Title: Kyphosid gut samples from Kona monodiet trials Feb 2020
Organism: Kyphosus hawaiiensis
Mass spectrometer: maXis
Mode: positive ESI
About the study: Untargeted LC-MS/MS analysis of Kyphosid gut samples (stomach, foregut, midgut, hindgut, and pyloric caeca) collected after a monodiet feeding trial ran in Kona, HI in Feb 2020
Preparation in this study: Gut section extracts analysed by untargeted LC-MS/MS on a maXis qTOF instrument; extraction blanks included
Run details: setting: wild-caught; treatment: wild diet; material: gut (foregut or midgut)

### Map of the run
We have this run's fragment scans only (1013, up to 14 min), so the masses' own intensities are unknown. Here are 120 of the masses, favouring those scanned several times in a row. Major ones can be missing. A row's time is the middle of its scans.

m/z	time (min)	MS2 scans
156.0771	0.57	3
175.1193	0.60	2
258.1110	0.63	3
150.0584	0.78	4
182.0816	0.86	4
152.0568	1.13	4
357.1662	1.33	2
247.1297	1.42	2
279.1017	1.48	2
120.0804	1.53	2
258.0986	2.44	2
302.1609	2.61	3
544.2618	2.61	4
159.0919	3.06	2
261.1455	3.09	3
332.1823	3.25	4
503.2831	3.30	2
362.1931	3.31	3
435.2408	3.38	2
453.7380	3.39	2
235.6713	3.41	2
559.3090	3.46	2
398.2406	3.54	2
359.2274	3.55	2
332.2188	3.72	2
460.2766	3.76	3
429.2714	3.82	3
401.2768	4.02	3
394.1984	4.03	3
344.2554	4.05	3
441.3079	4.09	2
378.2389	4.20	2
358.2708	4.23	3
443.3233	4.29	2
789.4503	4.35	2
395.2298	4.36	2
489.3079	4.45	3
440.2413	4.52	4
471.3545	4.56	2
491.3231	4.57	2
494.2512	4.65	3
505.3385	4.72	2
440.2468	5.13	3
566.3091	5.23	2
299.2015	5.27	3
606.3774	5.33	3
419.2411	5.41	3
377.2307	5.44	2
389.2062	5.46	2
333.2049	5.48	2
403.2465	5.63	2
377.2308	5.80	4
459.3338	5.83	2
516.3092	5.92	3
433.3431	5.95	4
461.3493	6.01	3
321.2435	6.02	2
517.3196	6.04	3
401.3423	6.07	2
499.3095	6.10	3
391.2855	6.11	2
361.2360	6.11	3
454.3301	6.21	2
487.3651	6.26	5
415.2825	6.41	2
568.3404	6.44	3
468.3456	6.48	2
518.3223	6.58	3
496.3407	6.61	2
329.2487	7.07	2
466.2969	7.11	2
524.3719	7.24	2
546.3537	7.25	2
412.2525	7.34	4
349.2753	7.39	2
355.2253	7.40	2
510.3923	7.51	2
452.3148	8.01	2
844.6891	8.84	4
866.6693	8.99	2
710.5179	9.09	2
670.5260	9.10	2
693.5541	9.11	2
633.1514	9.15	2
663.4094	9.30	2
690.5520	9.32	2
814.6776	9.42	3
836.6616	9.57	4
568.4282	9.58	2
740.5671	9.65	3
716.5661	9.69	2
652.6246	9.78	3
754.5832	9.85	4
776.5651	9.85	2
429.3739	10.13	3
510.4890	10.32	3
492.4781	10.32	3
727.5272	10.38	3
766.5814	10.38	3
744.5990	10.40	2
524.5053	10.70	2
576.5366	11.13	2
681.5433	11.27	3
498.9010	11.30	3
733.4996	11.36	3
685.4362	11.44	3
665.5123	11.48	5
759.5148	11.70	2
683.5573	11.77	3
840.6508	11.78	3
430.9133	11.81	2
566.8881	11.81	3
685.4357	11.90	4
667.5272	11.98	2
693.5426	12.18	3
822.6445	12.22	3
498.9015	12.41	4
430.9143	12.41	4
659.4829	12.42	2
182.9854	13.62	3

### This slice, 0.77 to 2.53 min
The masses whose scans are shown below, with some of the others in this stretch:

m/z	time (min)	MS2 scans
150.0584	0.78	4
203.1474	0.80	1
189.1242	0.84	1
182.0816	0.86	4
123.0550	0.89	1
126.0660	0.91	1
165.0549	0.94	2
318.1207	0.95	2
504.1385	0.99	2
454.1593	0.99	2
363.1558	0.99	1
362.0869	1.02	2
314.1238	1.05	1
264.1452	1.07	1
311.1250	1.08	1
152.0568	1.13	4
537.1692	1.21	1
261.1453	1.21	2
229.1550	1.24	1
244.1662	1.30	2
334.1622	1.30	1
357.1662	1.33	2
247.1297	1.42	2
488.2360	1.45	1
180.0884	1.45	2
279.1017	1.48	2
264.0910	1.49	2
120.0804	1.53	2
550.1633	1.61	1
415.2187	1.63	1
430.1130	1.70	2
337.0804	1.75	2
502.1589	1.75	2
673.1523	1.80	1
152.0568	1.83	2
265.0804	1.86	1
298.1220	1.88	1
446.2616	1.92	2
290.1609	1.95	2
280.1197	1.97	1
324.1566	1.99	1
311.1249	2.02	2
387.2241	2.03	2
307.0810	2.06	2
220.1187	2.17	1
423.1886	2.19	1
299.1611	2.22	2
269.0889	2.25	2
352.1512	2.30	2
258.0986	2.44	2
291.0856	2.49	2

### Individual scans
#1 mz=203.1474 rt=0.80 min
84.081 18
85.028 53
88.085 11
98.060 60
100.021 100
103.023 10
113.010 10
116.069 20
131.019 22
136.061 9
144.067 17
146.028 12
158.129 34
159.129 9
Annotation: Not annotated.

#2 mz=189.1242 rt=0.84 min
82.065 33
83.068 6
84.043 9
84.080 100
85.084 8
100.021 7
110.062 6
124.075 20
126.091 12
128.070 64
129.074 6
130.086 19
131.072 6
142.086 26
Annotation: Ion formula C8H17N2O3+; adduct and structure open.
Annotated peaks: m/z 82.065 C5H8N+; m/z 84.043 C4H6NO+; m/z 84.080 C5H10N+; m/z 124.075 C7H10NO+; m/z 126.091 C7H12NO+ loss of CH5NO2; m/z 128.070 C6H10NO2+ loss of C2H7NO; m/z 130.086 C6H12NO2+ loss of C2H5NO; m/z 142.086 C7H12NO2+ loss of CH5NO
Candidates for C8H16N2O3 [M+H]+, with the chance of each: 2-amino-6-(2-oxoethylamino)hexanoic acid, NC(CCCCNCC=O)C(=O)O 0.44; N-alpha-acetyllysine, CC(=O)NC(CCCCN)C(=O)O 0.09; 6-amino-2-(2-oxoethylamino)hexanoic acid, NCCCCC(NCC=O)C(=O)O 0.05; none of these 0.42

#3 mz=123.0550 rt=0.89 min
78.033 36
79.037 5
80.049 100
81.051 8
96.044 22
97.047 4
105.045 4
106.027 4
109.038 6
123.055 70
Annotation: C6H6N2O, seen as [M+H]+; assigned to Nicotinamide, NC(=O)c1cccnc1. Class: Pyridines and derivatives.
Annotated peaks: m/z 78.033 C5H4N+ loss of CH3NO; m/z 80.049 C5H6N+ loss of HNCO; m/z 96.044 C5H6NO+ loss of HCN; m/z 105.045 C6H5N2+ loss of H2O; m/z 123.055 precursor
Candidates for C6H6N2O [M+H]+, with the chance of each: Nicotinamide, NC(=O)c1cccnc1 0.91; none of these 0.09

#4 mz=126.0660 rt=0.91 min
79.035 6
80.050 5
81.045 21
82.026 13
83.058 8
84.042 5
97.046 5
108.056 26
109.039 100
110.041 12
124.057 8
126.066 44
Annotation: [M+H]+ of C5H7N3O, probably 5-methylcytosine, Cc1cnc(=O)[nH]c1N. Class: Diazines.
Annotated peaks: m/z 81.045 C4H5N2+ loss of CH3NO; m/z 108.056 C5H6N3+ loss of H2O; m/z 109.039 C5H5N2O+ loss of NH3; m/z 126.066 precursor
Candidates for C5H7N3O [M+H]+, with the chance of each: 5-methylcytosine, Cc1cnc(=O)[nH]c1N 0.87; none of these 0.13

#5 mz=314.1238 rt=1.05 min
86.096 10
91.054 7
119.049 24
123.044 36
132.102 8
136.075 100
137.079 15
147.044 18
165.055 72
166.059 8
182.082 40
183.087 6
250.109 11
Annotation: C14H20NO7+; most likely C14H19NO7 as [M+H]+. No structure assigned. Class: Carboxylic acids and derivatives.
Annotated peaks: m/z 86.096 C5H12N+; m/z 91.054 C7H7+; m/z 119.049 C8H7O+; m/z 123.044 C7H7O2+; m/z 132.102 C6H14NO2+; m/z 136.075 C8H10NO+; m/z 147.044 C9H7O2+; m/z 165.055 C9H9O3+; m/z 182.082 C9H12NO3+
Candidates for C14H19NO7 [M+H]+, with the chance of each: O=C(O)C(Cc1ccc(O)cc1)NC1OC(CO)C(O)C1O (in silico) 0.07; O=C(O)C(Cc1ccc(O)cc1)NC1OCC(O)C(O)C1O (in silico) 0.05; O=C(O)C(Cc1ccc(O)cc1)NCC1(O)OCC(O)C1O (in silico) 0.03; none of these 0.85

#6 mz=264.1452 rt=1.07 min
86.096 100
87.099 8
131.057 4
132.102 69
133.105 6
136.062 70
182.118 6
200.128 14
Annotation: C11H22NO6+; most likely C11H21NO6 as [M+H]+. No structure assigned. Class: Carboxylic acids and derivatives.
Annotated peaks: m/z 86.096 C5H12N+; m/z 132.102 C6H14NO2+; m/z 182.118 C10H16NO2+; m/z 200.128 C10H18NO3+ loss of CH2O2 + H2O
Candidates for C11H21NO6 [M+H]+, with the chance of each: CC(C)CC(NCC(=O)C(O)C(O)CO)C(=O)O 0.08; CC(C)CC(NC1OC(CO)C(O)C1O)C(=O)O (in silico) 0.03; CC(C)CC(NC(=O)CC(O)C(O)CO)C(=O)O (in silico) 0.03; none of these 0.86

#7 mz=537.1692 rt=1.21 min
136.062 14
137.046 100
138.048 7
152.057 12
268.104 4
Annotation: Ion formula C20H25N8O10+; adduct and structure open.
Annotated peaks: m/z 136.062 C5H6N5+; m/z 137.046 C5H5N4O+; m/z 152.057 C5H6N5O+

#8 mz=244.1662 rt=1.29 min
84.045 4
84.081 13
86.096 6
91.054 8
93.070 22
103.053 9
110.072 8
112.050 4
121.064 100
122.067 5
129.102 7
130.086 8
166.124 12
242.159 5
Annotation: Ion formula probably C11H22N3O3+. This ion alone may not settle the call.
Annotated peaks: m/z 84.081 C5H10N+; m/z 86.096 C5H12N+; m/z 91.054 C7H7+; m/z 93.070 C7H9+; m/z 103.053 C8H7+; m/z 110.072 C5H8N3+; m/z 121.064 C8H9O+; m/z 129.102 C6H13N2O+; m/z 130.086 C6H12NO2+

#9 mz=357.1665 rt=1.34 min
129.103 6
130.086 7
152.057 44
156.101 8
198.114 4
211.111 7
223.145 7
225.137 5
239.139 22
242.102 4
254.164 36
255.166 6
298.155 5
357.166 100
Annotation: Small ions: 130.086 C6H12NO2+, 129.103 C6H13N2O+.

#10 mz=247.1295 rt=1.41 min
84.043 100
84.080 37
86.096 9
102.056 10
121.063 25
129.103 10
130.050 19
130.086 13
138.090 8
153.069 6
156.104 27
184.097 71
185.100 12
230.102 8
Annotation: C10H19N2O5+; most likely C10H18N2O5 as [M+H]+. No structure assigned. Class: Carboxylic acids and derivatives. A better scan would help confirm this.
Annotated peaks: m/z 84.043 C4H6NO+; m/z 84.080 C5H10N+; m/z 86.096 C5H12N+; m/z 102.056 C4H8NO2+; m/z 129.103 C6H13N2O+; m/z 130.050 C5H8NO3+; m/z 130.086 C6H12NO2+; m/z 184.097 C9H14NO3+ loss of CH5NO2; m/z 230.102 C10H16NO5+ loss of NH3
Candidates for C10H18N2O5 [M+H]+, with the chance of each: gamma-glutamylvaline, CC(C)C(NC(=O)CCC(N)C(=O)O)C(=O)O 0.21; none of these 0.79

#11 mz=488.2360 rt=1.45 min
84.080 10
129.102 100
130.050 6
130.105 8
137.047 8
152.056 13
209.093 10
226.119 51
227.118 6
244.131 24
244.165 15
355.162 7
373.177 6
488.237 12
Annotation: [M+H]+ of C20H33N5O9; a weak lead is Ac-SDKP, CC(=O)NC(CO)C(=O)NC(CC(=O)O)C(=O)NC(CCCCN)C(=O)N1CCCC1C(=O)O or something close to it. Class: Polypeptides.
Annotated peaks: m/z 84.080 C5H10N+; m/z 129.102 C6H13N2O+; m/z 130.050 C5H8NO3+; m/z 152.056 C5H6N5O+; m/z 227.118 C14H15N2O+; m/z 244.165 C11H22N3O3+; m/z 488.237 precursor

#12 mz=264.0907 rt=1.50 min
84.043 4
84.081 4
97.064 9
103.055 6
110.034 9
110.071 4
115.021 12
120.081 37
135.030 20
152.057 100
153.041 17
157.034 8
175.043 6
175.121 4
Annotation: Small ions: 135.030 C5H3N4O+, 120.081 C8H10N+, 110.034 C4H4N3O+. Often a marker: 120.081 (phenylalanine immonium); isomers are possible.

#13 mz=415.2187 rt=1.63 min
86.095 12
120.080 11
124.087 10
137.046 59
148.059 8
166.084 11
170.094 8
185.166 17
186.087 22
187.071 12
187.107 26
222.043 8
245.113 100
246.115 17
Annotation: Small ions: 137.046 C5H5N4O+, 124.087 C6H10N3+, 120.080 C8H10N+.

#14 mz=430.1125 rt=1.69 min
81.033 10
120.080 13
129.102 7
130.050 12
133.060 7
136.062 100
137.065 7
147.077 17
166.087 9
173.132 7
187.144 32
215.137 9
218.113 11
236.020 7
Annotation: Small ions: 173.132 C13H17+, 130.050 C5H8NO3+, 129.102 C6H13N2O+, 120.080 C8H10N+. Formula candidates: C15H21N5O8P+, score 0.13.

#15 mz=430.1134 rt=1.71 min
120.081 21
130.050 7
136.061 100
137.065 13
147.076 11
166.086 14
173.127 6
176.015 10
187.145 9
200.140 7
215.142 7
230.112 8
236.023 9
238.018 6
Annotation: Small ions: 147.076 C5H11N2O3+, 136.061 C5H6N5+, 130.050 C5H8NO3+, 120.081 C8H10N+. Often a marker: 136.061 (protonated adenine), 120.081 (phenylalanine immonium); isomers are possible.

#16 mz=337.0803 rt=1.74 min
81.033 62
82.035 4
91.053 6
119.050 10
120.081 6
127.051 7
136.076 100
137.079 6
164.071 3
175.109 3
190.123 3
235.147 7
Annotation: [M+H]+ of C11H17N2O8P; a weak lead is Cc1cn(C2CC(O)C(COP(=O)(O)CO)O2)c(=O)[nH]c1=O or something close to it.
Annotated peaks: m/z 81.033 C5H5O+; m/z 91.053 C7H7+; m/z 119.050 C8H7O+; m/z 120.081 C8H10N+; m/z 127.051 C5H7N2O2+; m/z 136.076 C8H10NO+

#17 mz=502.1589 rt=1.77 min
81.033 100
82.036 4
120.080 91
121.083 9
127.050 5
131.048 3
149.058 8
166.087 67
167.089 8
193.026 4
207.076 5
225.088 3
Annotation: Small ions: 166.087 C9H12NO2+, 127.050 C5H7N2O2+, 120.080 C8H10N+. Often a marker: 120.080 (phenylalanine immonium); isomers are possible. Formula candidates: C20H29N3O10P+, score 0.31; C25H25N3NaO7+, score 0.09.

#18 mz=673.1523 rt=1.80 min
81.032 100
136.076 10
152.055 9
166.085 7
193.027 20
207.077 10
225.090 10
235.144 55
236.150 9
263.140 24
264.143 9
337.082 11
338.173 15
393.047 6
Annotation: Elutes with scan 16, and together they fit one molecule, C11H17N2O8P, as [M+H]+ there and [2M+H]+ here. The ion is then C22H35N4O16P2+.
Annotated peaks: m/z 81.032 C3H3N3+•; m/z 136.076 C8H10NO+; m/z 152.055 C4H10NO5+; m/z 166.085 C9H12NO2+; m/z 235.144 C13H19N2O2+; m/z 338.173 C14H29NO6P+; m/z 393.047 C9H19N2O11P2+

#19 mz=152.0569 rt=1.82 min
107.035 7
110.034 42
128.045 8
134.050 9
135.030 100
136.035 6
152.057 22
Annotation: Ion formula C5H6N5O+; adduct and structure open. A better scan would help confirm this.
Annotated peaks: m/z 107.035 C4H3N4+ loss of CH3NO; m/z 110.034 C4H4N3O+ loss of CH2N2; m/z 135.030 C5H3N4O+ loss of NH3; m/z 152.057 precursor

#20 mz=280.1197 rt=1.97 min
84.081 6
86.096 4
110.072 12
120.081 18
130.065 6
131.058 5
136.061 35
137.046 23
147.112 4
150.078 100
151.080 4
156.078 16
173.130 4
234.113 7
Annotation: Small ions: 136.061 C5H6N5+, 130.065 C9H8N+, 84.081 C5H10N+. Often a marker: 136.061 (protonated adenine); isomers are possible. Formula candidates: C15H14N5O+, score 0.38.

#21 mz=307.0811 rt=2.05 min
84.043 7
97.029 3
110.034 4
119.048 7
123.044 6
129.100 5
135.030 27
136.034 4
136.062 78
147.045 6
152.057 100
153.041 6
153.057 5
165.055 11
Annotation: Small ions: 136.062 C5H6N5+, 135.030 C5H3N4O+, 123.044 C7H7O2+. Often a marker: 136.062 (protonated adenine); isomers are possible.

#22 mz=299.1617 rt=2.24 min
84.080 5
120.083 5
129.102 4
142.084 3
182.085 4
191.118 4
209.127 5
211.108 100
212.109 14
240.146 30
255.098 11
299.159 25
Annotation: Ion formula probably C14H23N2O5+.
Annotated peaks: m/z 84.080 C5H10N+; m/z 209.127 C11H17N2O2+ loss of C3H6O3; m/z 211.108 C10H15N2O3+ loss of C4H8O2; m/z 240.146 C12H20N2O3+•; m/z 255.098 C11H15N2O5+ loss of C3H8; m/z 299.159 precursor

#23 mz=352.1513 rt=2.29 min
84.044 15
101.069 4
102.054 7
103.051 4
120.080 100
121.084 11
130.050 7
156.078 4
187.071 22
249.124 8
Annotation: Likely Phe-Glu-Gly, NC(Cc1ccccc1)C(=O)NC(CCC(=O)O)C(=O)NCC(=O)O or a close isomer (C16H21N3O6, [M+H]+).
Annotated peaks: m/z 84.044 C4H6NO+; m/z 102.054 C4H8NO2+; m/z 120.080 C8H10N+; m/z 130.050 C5H8NO3+; m/z 187.071 C7H11N2O4+; m/z 249.124 C13H17N2O3+

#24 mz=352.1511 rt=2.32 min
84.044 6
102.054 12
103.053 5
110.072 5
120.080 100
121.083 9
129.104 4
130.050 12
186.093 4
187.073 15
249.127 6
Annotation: Likely Phe-Glu-Gly, NC(Cc1ccccc1)C(=O)NC(CCC(=O)O)C(=O)NCC(=O)O or a close isomer (C16H21N3O6, [M+H]+).
Annotated peaks: m/z 84.044 C4H6NO+; m/z 102.054 C4H8NO2+; m/z 103.053 C8H7+; m/z 110.072 C5H8N3+; m/z 120.080 C8H10N+; m/z 130.050 C5H8NO3+; m/z 187.073 C10H9N3O+•

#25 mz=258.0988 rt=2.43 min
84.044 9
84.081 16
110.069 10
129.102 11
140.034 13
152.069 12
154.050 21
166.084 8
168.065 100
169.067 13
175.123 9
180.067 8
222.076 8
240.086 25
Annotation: Formula candidates: C11H16NO6+, score 0.56. Top candidate: [M+H]+ of C11H15NO6. Assuming C11H16NO6+: assigned ions: 240.086 C11H14NO5+, 222.076 C11H12NO4+, 168.065 C8H10NO3+, 154.050 C7H8NO3+, 140.034 C6H6NO3+, 84.081 C5H10N+, 84.044 C4H6NO+.

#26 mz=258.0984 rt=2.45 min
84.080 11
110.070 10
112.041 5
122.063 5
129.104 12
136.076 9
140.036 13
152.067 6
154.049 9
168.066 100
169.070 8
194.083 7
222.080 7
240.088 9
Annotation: Formula candidates: C11H16NO6+, score 0.71. Top candidate: [M+H]+ of C11H15NO6. Assuming C11H16NO6+: assigned product ions: 168.066 C8H10NO3+, 154.049 C7H8NO3+, 136.076 C8H10NO+.

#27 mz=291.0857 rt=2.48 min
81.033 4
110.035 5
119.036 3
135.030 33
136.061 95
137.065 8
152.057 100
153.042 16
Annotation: Small ions: 136.061 C5H6N5+, 110.035 C4H4N3O+. Often a marker: 136.061 (protonated adenine); isomers are possible.

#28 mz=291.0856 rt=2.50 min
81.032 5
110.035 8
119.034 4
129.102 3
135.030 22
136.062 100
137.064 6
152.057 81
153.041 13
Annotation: Small ions: 135.030 C5H3N4O+, 110.035 C4H4N3O+.

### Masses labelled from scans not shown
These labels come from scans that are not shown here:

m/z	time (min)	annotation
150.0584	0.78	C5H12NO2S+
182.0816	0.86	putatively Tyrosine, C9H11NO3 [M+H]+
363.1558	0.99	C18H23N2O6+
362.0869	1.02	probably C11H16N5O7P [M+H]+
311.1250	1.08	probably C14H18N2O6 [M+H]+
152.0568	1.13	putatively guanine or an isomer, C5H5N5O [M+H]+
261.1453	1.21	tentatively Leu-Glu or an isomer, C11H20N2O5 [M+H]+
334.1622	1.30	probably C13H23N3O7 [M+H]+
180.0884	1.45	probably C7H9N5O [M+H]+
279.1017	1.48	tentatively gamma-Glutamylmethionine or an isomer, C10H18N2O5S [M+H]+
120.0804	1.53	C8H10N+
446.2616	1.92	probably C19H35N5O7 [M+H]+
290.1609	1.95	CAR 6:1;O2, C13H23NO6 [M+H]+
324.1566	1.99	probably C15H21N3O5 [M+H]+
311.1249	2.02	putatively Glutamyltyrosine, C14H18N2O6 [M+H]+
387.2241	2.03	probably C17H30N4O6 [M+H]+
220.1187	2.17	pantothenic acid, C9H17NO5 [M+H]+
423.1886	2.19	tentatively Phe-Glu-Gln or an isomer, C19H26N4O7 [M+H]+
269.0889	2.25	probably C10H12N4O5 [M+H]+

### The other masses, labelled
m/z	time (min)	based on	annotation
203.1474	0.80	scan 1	unassigned
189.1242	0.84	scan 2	C8H17N2O3+
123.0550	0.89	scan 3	Nicotinamide, C6H6N2O [M+H]+
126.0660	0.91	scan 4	likely 5-methylcytosine, C5H7N3O [M+H]+
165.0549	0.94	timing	probably [M+H-NH3]+ of the molecule that gives 182.0816 (putatively Tyrosine)
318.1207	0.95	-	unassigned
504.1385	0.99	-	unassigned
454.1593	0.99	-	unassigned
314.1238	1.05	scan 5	probably C14H19NO7 [M+H]+
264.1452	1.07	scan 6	probably C11H21NO6 [M+H]+
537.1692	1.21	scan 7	C20H25N8O10+
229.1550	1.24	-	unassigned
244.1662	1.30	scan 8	tentatively C11H22N3O3+
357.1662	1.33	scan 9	unassigned
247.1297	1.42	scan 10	probably C10H18N2O5 [M+H]+
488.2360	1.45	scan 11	tentatively Ac-SDKP or an isomer, C20H33N5O9 [M+H]+
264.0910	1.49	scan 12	unassigned
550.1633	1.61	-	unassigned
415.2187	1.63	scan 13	unassigned
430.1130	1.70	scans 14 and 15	unassigned
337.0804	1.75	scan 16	tentatively Cc1cn(C2CC(O)C(COP(=O)(O)CO)O2)c(=O)[nH]c1=O or an isomer, C11H17N2O8P [M+H]+
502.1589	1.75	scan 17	unassigned
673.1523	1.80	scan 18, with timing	probably [2M+H]+ of the molecule that gives 337.0804 (tentatively Cc1cn(C2CC(O)C(COP(=O)(O)CO)O2)c(=O)[nH]c1=O or an isomer)
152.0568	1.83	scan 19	probably C5H6N5O+
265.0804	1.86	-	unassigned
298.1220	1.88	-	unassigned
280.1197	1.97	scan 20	unassigned
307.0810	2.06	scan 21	unassigned
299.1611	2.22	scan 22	tentatively C14H23N2O5+
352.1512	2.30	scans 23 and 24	likely Phe-Glu-Gly or an isomer, C16H21N3O6 [M+H]+
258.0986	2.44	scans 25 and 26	unassigned
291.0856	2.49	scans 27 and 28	unassigned

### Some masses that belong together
- At 0.86 min, 2 masses probably come from one molecule, putatively Tyrosine (C9H11NO3): 182.0816 [M+H]+ and 165.0549 [M+H-NH3]+.
- At 1.75 min, 2 masses probably come from one molecule, tentatively Cc1cn(C2CC(O)C(COP(=O)(O)CO)O2)c(=O)[nH]c1=O or an isomer (C11H17N2O8P): 337.0804 [M+H]+ and 673.1523 [2M+H]+.